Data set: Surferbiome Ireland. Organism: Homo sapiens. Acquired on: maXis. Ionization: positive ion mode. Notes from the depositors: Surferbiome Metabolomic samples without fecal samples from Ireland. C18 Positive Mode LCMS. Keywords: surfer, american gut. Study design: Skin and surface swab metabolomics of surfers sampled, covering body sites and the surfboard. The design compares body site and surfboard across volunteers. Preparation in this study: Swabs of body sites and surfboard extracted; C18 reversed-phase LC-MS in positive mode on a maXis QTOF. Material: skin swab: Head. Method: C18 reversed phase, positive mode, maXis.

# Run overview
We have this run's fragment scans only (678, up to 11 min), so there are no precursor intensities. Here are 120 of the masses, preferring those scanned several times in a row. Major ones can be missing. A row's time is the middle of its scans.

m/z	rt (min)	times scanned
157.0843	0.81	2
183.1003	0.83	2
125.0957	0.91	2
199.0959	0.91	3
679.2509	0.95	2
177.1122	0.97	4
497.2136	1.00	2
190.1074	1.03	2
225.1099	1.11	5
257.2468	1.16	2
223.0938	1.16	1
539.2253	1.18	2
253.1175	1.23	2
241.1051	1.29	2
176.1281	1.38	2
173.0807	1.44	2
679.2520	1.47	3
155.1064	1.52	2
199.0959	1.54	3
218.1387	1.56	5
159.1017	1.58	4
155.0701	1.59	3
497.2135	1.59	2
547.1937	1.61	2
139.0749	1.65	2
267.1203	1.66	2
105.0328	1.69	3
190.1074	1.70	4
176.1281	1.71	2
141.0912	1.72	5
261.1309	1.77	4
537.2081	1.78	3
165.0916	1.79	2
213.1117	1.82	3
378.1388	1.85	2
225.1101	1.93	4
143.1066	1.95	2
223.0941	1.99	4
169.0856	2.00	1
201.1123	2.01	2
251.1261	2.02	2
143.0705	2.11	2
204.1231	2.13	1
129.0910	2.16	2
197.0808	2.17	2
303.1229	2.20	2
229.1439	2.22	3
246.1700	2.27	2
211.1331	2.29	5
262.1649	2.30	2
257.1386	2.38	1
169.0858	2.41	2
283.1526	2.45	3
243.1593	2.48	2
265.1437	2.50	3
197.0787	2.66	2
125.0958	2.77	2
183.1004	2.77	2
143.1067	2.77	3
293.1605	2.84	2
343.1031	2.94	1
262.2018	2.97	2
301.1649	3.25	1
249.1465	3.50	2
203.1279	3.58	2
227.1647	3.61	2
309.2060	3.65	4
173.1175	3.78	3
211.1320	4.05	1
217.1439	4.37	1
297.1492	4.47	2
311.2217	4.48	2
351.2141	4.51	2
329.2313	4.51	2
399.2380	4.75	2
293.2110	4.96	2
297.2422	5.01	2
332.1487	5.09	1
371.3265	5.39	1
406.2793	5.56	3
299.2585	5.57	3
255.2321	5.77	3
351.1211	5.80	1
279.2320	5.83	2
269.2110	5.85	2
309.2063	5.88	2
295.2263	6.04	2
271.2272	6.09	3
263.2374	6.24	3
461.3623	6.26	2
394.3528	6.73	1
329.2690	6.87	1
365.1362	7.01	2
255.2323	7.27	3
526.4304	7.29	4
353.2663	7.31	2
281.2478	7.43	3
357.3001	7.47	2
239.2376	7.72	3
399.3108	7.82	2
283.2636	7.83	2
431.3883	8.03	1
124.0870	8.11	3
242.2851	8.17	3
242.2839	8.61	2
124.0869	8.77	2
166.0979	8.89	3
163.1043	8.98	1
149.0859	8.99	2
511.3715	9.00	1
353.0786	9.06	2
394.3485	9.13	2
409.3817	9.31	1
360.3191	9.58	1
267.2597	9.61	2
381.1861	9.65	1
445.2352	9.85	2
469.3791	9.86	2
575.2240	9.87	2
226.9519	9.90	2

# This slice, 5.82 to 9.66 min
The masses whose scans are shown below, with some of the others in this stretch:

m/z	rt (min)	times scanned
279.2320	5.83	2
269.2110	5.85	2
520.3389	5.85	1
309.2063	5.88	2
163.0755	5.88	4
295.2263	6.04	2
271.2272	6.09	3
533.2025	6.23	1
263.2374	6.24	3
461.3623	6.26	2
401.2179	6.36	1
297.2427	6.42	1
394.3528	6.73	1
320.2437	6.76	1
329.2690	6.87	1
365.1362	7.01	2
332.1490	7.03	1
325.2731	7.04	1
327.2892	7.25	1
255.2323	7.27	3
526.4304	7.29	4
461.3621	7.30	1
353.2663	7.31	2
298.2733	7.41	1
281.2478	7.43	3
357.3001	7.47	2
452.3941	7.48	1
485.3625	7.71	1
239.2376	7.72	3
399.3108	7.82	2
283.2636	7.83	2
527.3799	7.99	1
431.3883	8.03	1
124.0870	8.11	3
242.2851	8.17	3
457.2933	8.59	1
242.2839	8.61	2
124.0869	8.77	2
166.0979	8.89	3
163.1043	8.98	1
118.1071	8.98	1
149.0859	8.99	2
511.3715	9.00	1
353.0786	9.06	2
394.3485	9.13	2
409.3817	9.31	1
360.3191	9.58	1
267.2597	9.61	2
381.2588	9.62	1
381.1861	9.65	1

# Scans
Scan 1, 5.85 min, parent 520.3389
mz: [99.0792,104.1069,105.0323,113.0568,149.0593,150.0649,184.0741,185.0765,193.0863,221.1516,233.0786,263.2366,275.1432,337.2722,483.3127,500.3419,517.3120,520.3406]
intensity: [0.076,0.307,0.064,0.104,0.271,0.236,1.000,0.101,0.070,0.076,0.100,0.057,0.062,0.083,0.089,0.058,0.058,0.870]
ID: LPC 18:2, C26H50NO7P, [M+H]+; lysophosphatidylcholine by its class-specific fragments.
Fragment ions: 520.3406 = precursor; 337.2722 = C21H37O3+; 275.1432 = C20H19O+; 263.2366 = C18H31O+; 233.0786 = C6H18O7P+; 193.0863 = C11H13O3+; 184.0741 = C5H15NO4P+; 149.0593 = C9H9O2+; 104.1069 = C5H14NO+

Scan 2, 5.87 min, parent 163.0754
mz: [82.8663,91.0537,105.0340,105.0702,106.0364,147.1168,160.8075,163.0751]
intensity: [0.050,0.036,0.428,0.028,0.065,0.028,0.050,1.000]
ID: The ion is C10H11O2+. May be an in-source fragment. Estimated probability 0.99.
Fragment ions: 163.0751 = precursor; 105.0702 = C8H9+; 105.0340 = C7H5O+; 91.0537 = C7H7+

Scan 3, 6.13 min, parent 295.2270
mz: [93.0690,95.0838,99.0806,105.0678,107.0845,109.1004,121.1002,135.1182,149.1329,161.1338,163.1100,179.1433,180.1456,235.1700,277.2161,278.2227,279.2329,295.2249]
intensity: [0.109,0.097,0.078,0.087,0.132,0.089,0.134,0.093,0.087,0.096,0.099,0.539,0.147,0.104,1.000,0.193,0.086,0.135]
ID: C18H31O3+; most likely C18H30O3 as [M+H]+. No structure assigned. Estimated probability 0.84.
Fragment ions: 295.2249 = precursor; 278.2227 = C18H30O2+•; 277.2161 = C18H29O2+; 235.1700 = C15H23O2+; 179.1433 = C12H19O+; 149.1329 = C11H17+; 121.1002 = C9H13+; 109.1004 = C8H13+; 107.0845 = C8H11+; 99.0806 = C6H11O+; 93.0690 = C7H9+

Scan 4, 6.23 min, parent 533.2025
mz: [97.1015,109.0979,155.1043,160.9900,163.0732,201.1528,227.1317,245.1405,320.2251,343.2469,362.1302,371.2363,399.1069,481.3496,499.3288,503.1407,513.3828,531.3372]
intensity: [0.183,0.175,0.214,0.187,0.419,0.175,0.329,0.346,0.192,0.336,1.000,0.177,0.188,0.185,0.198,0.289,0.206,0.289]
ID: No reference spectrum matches. No confident formula. Small ions: 97.1015 C7H13+.

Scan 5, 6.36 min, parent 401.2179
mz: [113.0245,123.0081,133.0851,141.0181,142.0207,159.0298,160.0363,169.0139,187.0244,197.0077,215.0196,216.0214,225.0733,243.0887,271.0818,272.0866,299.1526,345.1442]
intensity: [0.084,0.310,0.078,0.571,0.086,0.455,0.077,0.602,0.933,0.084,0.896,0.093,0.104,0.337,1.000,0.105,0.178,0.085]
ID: C20H33O8+; most likely C20H32O8 as [M+H]+. No structure assigned. Estimated probability 0.94.
Fragment ions: 271.0818 = C12H15O7+; 215.0196 = C8H7O7+; 197.0077 = C8H5O6+; 187.0244 = C7H7O6+; 169.0139 = C7H5O5+; 159.0298 = C6H7O5+; 141.0181 = C6H5O4+; 133.0851 = C6H13O3+

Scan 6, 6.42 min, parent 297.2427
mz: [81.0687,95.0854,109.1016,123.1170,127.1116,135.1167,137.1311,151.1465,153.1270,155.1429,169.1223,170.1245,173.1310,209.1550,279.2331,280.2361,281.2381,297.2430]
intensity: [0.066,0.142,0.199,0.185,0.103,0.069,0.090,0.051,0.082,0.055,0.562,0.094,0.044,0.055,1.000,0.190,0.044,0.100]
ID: The ion is C18H33O3+. Estimated probability 1.00.
Fragment ions: 297.2430 = precursor; 279.2331 = C18H31O2+; 169.1223 = C10H17O2+; 155.1429 = C10H19O+; 153.1270 = C10H17O+; 135.1167 = C10H15+; 127.1116 = C8H15O+; 123.1170 = C9H15+; 109.1016 = C8H13+; 95.0854 = C7H11+

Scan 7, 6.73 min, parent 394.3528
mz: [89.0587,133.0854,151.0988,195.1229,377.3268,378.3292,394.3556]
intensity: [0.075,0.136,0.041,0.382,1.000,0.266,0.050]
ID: C21H48NO5+; most likely C21H44O5 as [M+NH4]+. No structure assigned. Estimated probability 0.98. Class: Organooxygen compounds.
Ranked candidates for C21H44O5 [M+NH4]+: 2-[2-[2-(2-tridecoxyethoxy)ethoxy]ethoxy]ethanol, CCCCCCCCCCCCCOCCOCCOCCOCCO 24%; 2-[2-[2-[2-(11-methyldodecoxy)ethoxy]ethoxy]ethoxy]ethanol, CC(C)CCCCCCCCCCOCCOCCOCCOCCO 10%; CCCCCCCCCC(C)CCOCCOCCOCCOCCO (in silico) 3%; something else 63%
Fragment ions: 394.3556 = precursor; 377.3268 = C21H45O5+; 195.1229 = C8H19O5+

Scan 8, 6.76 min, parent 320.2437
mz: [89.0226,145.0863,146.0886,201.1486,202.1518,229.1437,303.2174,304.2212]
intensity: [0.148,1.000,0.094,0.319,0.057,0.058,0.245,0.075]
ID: C16H34NO5+; most likely C16H30O5 as [M+NH4]+. No structure assigned. Estimated probability 0.97.
Fragment ions: 303.2174 = C16H31O5+; 201.1486 = C11H21O3+; 145.0863 = C7H13O3+; 89.0226 = C3H5O3+

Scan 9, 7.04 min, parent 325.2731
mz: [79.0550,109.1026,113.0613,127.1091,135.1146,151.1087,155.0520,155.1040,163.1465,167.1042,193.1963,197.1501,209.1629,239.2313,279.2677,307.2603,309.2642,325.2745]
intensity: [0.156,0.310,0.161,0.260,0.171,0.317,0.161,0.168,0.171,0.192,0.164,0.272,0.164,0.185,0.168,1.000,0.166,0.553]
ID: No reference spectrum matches. No confident formula. Neutral losses: CH2O2 to 279.2677. Small ions: 79.0550 C6H7+.

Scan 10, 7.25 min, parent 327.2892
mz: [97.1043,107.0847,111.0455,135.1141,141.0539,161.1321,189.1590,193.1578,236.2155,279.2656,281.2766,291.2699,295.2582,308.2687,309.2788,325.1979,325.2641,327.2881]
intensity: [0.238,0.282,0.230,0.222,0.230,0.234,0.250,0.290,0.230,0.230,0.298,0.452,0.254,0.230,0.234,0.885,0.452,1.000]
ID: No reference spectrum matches. No confident formula. Neutral losses: H2O to 309.2788.

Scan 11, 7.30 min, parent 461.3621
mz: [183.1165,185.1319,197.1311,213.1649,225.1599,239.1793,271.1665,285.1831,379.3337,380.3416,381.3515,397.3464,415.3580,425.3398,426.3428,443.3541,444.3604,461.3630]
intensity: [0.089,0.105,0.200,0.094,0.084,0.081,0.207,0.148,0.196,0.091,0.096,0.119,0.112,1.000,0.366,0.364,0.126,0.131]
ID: The ion is C29H49O4+. Estimated probability 0.91.
Fragment ions: 461.3630 = precursor; 443.3541 = C29H47O3+; 425.3398 = C29H45O2+; 415.3580 = C28H47O2+; 397.3464 = C28H45O+; 381.3515 = C28H45+; 379.3337 = C28H43+; 239.1793 = C18H23+; 213.1649 = C16H21+; 185.1319 = C14H17+; 183.1165 = C14H15+

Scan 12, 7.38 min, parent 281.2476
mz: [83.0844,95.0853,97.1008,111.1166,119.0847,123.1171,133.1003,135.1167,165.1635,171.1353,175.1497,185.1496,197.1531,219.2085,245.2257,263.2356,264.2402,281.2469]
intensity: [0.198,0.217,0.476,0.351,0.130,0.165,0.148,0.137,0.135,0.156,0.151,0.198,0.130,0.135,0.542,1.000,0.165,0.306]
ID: The ion is C18H33O2+. Estimated probability 1.00.
Fragment ions: 281.2469 = precursor; 263.2356 = C18H31O+; 245.2257 = C18H29+; 197.1531 = C12H21O2+; 165.1635 = C12H21+; 135.1167 = C10H15+; 133.1003 = C10H13+; 123.1171 = C9H15+; 119.0847 = C9H11+; 111.1166 = C8H15+; 97.1008 = C7H13+; 95.0853 = C7H11+

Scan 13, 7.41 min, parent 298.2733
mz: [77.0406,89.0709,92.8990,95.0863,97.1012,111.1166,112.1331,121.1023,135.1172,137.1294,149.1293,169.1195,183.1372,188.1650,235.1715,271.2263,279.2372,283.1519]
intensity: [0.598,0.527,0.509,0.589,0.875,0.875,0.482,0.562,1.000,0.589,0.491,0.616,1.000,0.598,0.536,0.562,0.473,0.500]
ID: Tentative composition C18H36NO2+. Much of the strong signal is not assigned to this ion.

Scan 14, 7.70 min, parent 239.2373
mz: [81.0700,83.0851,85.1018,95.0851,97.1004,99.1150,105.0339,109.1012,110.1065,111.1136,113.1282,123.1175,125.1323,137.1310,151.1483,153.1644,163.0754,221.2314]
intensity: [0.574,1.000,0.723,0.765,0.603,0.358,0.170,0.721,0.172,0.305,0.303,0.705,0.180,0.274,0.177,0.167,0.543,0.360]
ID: The ion is C16H31O+. Estimated probability 1.00.
Fragment ions: 153.1644 = C11H21+; 151.1483 = C11H19+; 125.1323 = C9H17+; 123.1175 = C9H15+; 109.1012 = C8H13+; 97.1004 = C7H13+; 95.0851 = C7H11+; 85.1018 = C6H13+; 83.0851 = C6H11+; 81.0700 = C6H9+

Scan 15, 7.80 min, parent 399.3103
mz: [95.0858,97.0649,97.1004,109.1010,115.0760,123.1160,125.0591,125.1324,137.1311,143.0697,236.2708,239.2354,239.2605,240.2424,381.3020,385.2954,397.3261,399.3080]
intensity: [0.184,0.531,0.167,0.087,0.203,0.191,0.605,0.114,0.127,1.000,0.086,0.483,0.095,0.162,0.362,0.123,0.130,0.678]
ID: Tentative composition C23H43O5+. Estimated probability 0.80.
Fragment ions: 399.3080 = precursor; 385.2954 = C22H41O5+; 381.3020 = C23H41O4+; 143.0697 = C7H11O3+; 125.1324 = C9H17+; 125.0591 = C7H9O2+; 123.1160 = C9H15+; 115.0760 = C6H11O2+; 109.1010 = C8H13+; 97.1004 = C7H13+; 97.0649 = C6H9O+; 95.0858 = C7H11+

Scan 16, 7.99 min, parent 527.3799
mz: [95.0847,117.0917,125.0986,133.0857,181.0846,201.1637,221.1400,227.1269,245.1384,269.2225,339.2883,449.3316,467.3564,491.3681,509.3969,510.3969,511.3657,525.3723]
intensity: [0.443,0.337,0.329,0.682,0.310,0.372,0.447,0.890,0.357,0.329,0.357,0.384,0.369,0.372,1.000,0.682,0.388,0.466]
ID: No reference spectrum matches. No confident formula. Neutral losses: C2H4O2 to 467.3564, C6H6 to 449.3316. Small ions: 117.0917 C6H13O2+, 95.0847 C7H11+.

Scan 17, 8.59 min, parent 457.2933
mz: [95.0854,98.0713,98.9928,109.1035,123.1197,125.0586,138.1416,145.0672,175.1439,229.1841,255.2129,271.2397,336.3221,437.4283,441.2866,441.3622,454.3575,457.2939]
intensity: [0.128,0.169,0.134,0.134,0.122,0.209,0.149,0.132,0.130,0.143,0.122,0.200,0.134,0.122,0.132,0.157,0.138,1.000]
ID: Tentative composition C26H42NaO5+. This ion alone may not settle the call.

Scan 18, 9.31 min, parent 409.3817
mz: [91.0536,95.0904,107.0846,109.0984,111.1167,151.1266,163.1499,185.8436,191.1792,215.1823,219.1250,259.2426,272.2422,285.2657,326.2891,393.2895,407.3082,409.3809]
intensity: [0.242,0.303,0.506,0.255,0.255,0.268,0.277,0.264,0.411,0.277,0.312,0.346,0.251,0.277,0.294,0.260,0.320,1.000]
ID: Tentative composition C30H49+. A better scan would help confirm this. Much of the strong signal is not assigned to this ion.

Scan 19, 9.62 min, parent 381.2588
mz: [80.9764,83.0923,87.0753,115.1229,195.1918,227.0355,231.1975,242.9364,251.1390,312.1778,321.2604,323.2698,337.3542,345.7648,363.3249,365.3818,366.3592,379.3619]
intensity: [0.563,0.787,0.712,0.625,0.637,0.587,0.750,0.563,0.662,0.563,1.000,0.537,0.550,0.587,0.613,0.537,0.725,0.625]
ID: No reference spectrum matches. No confident formula. Small ions: 115.1229 C6H15N2+.

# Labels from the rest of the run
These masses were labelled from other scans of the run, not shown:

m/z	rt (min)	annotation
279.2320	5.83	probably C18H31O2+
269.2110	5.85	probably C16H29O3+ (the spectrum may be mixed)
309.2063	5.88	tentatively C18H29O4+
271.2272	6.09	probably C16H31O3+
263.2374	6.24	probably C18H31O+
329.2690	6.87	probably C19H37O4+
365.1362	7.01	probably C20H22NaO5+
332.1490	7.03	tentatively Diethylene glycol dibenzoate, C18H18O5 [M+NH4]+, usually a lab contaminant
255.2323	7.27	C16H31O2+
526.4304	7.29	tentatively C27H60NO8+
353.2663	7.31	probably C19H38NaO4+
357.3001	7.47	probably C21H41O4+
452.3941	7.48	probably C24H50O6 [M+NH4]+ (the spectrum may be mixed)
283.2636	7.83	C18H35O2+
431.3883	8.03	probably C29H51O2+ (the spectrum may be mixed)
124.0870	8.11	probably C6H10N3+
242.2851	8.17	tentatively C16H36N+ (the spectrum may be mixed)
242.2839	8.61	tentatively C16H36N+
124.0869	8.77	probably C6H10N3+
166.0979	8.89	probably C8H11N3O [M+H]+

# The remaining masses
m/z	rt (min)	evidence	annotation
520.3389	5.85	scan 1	LPC 18:2, C26H50NO7P [M+H]+
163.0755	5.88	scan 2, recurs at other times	C10H11O2+ (perhaps background, or a peak's tail)
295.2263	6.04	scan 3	probably C18H30O3 [M+H]+
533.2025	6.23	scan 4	no label
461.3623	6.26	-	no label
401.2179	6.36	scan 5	probably C20H32O8 [M+H]+
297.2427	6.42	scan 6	C18H33O3+
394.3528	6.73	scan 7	probably C21H44O5 [M+NH4]+
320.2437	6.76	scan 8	probably C16H30O5 [M+NH4]+
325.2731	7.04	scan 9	no label
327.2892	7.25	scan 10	no label
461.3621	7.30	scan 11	C29H49O4+
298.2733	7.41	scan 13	tentatively C18H36NO2+ (the spectrum may be mixed)
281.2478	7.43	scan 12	C18H33O2+
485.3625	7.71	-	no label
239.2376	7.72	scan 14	C16H31O+
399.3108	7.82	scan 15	tentatively C23H43O5+
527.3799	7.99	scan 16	no label
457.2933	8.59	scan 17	tentatively C26H42NaO5+
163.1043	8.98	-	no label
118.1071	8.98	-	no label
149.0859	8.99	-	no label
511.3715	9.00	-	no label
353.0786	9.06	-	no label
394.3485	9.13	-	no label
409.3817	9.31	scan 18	tentatively C30H49+ (the spectrum may be mixed)
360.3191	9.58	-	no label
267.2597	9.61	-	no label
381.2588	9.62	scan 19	no label
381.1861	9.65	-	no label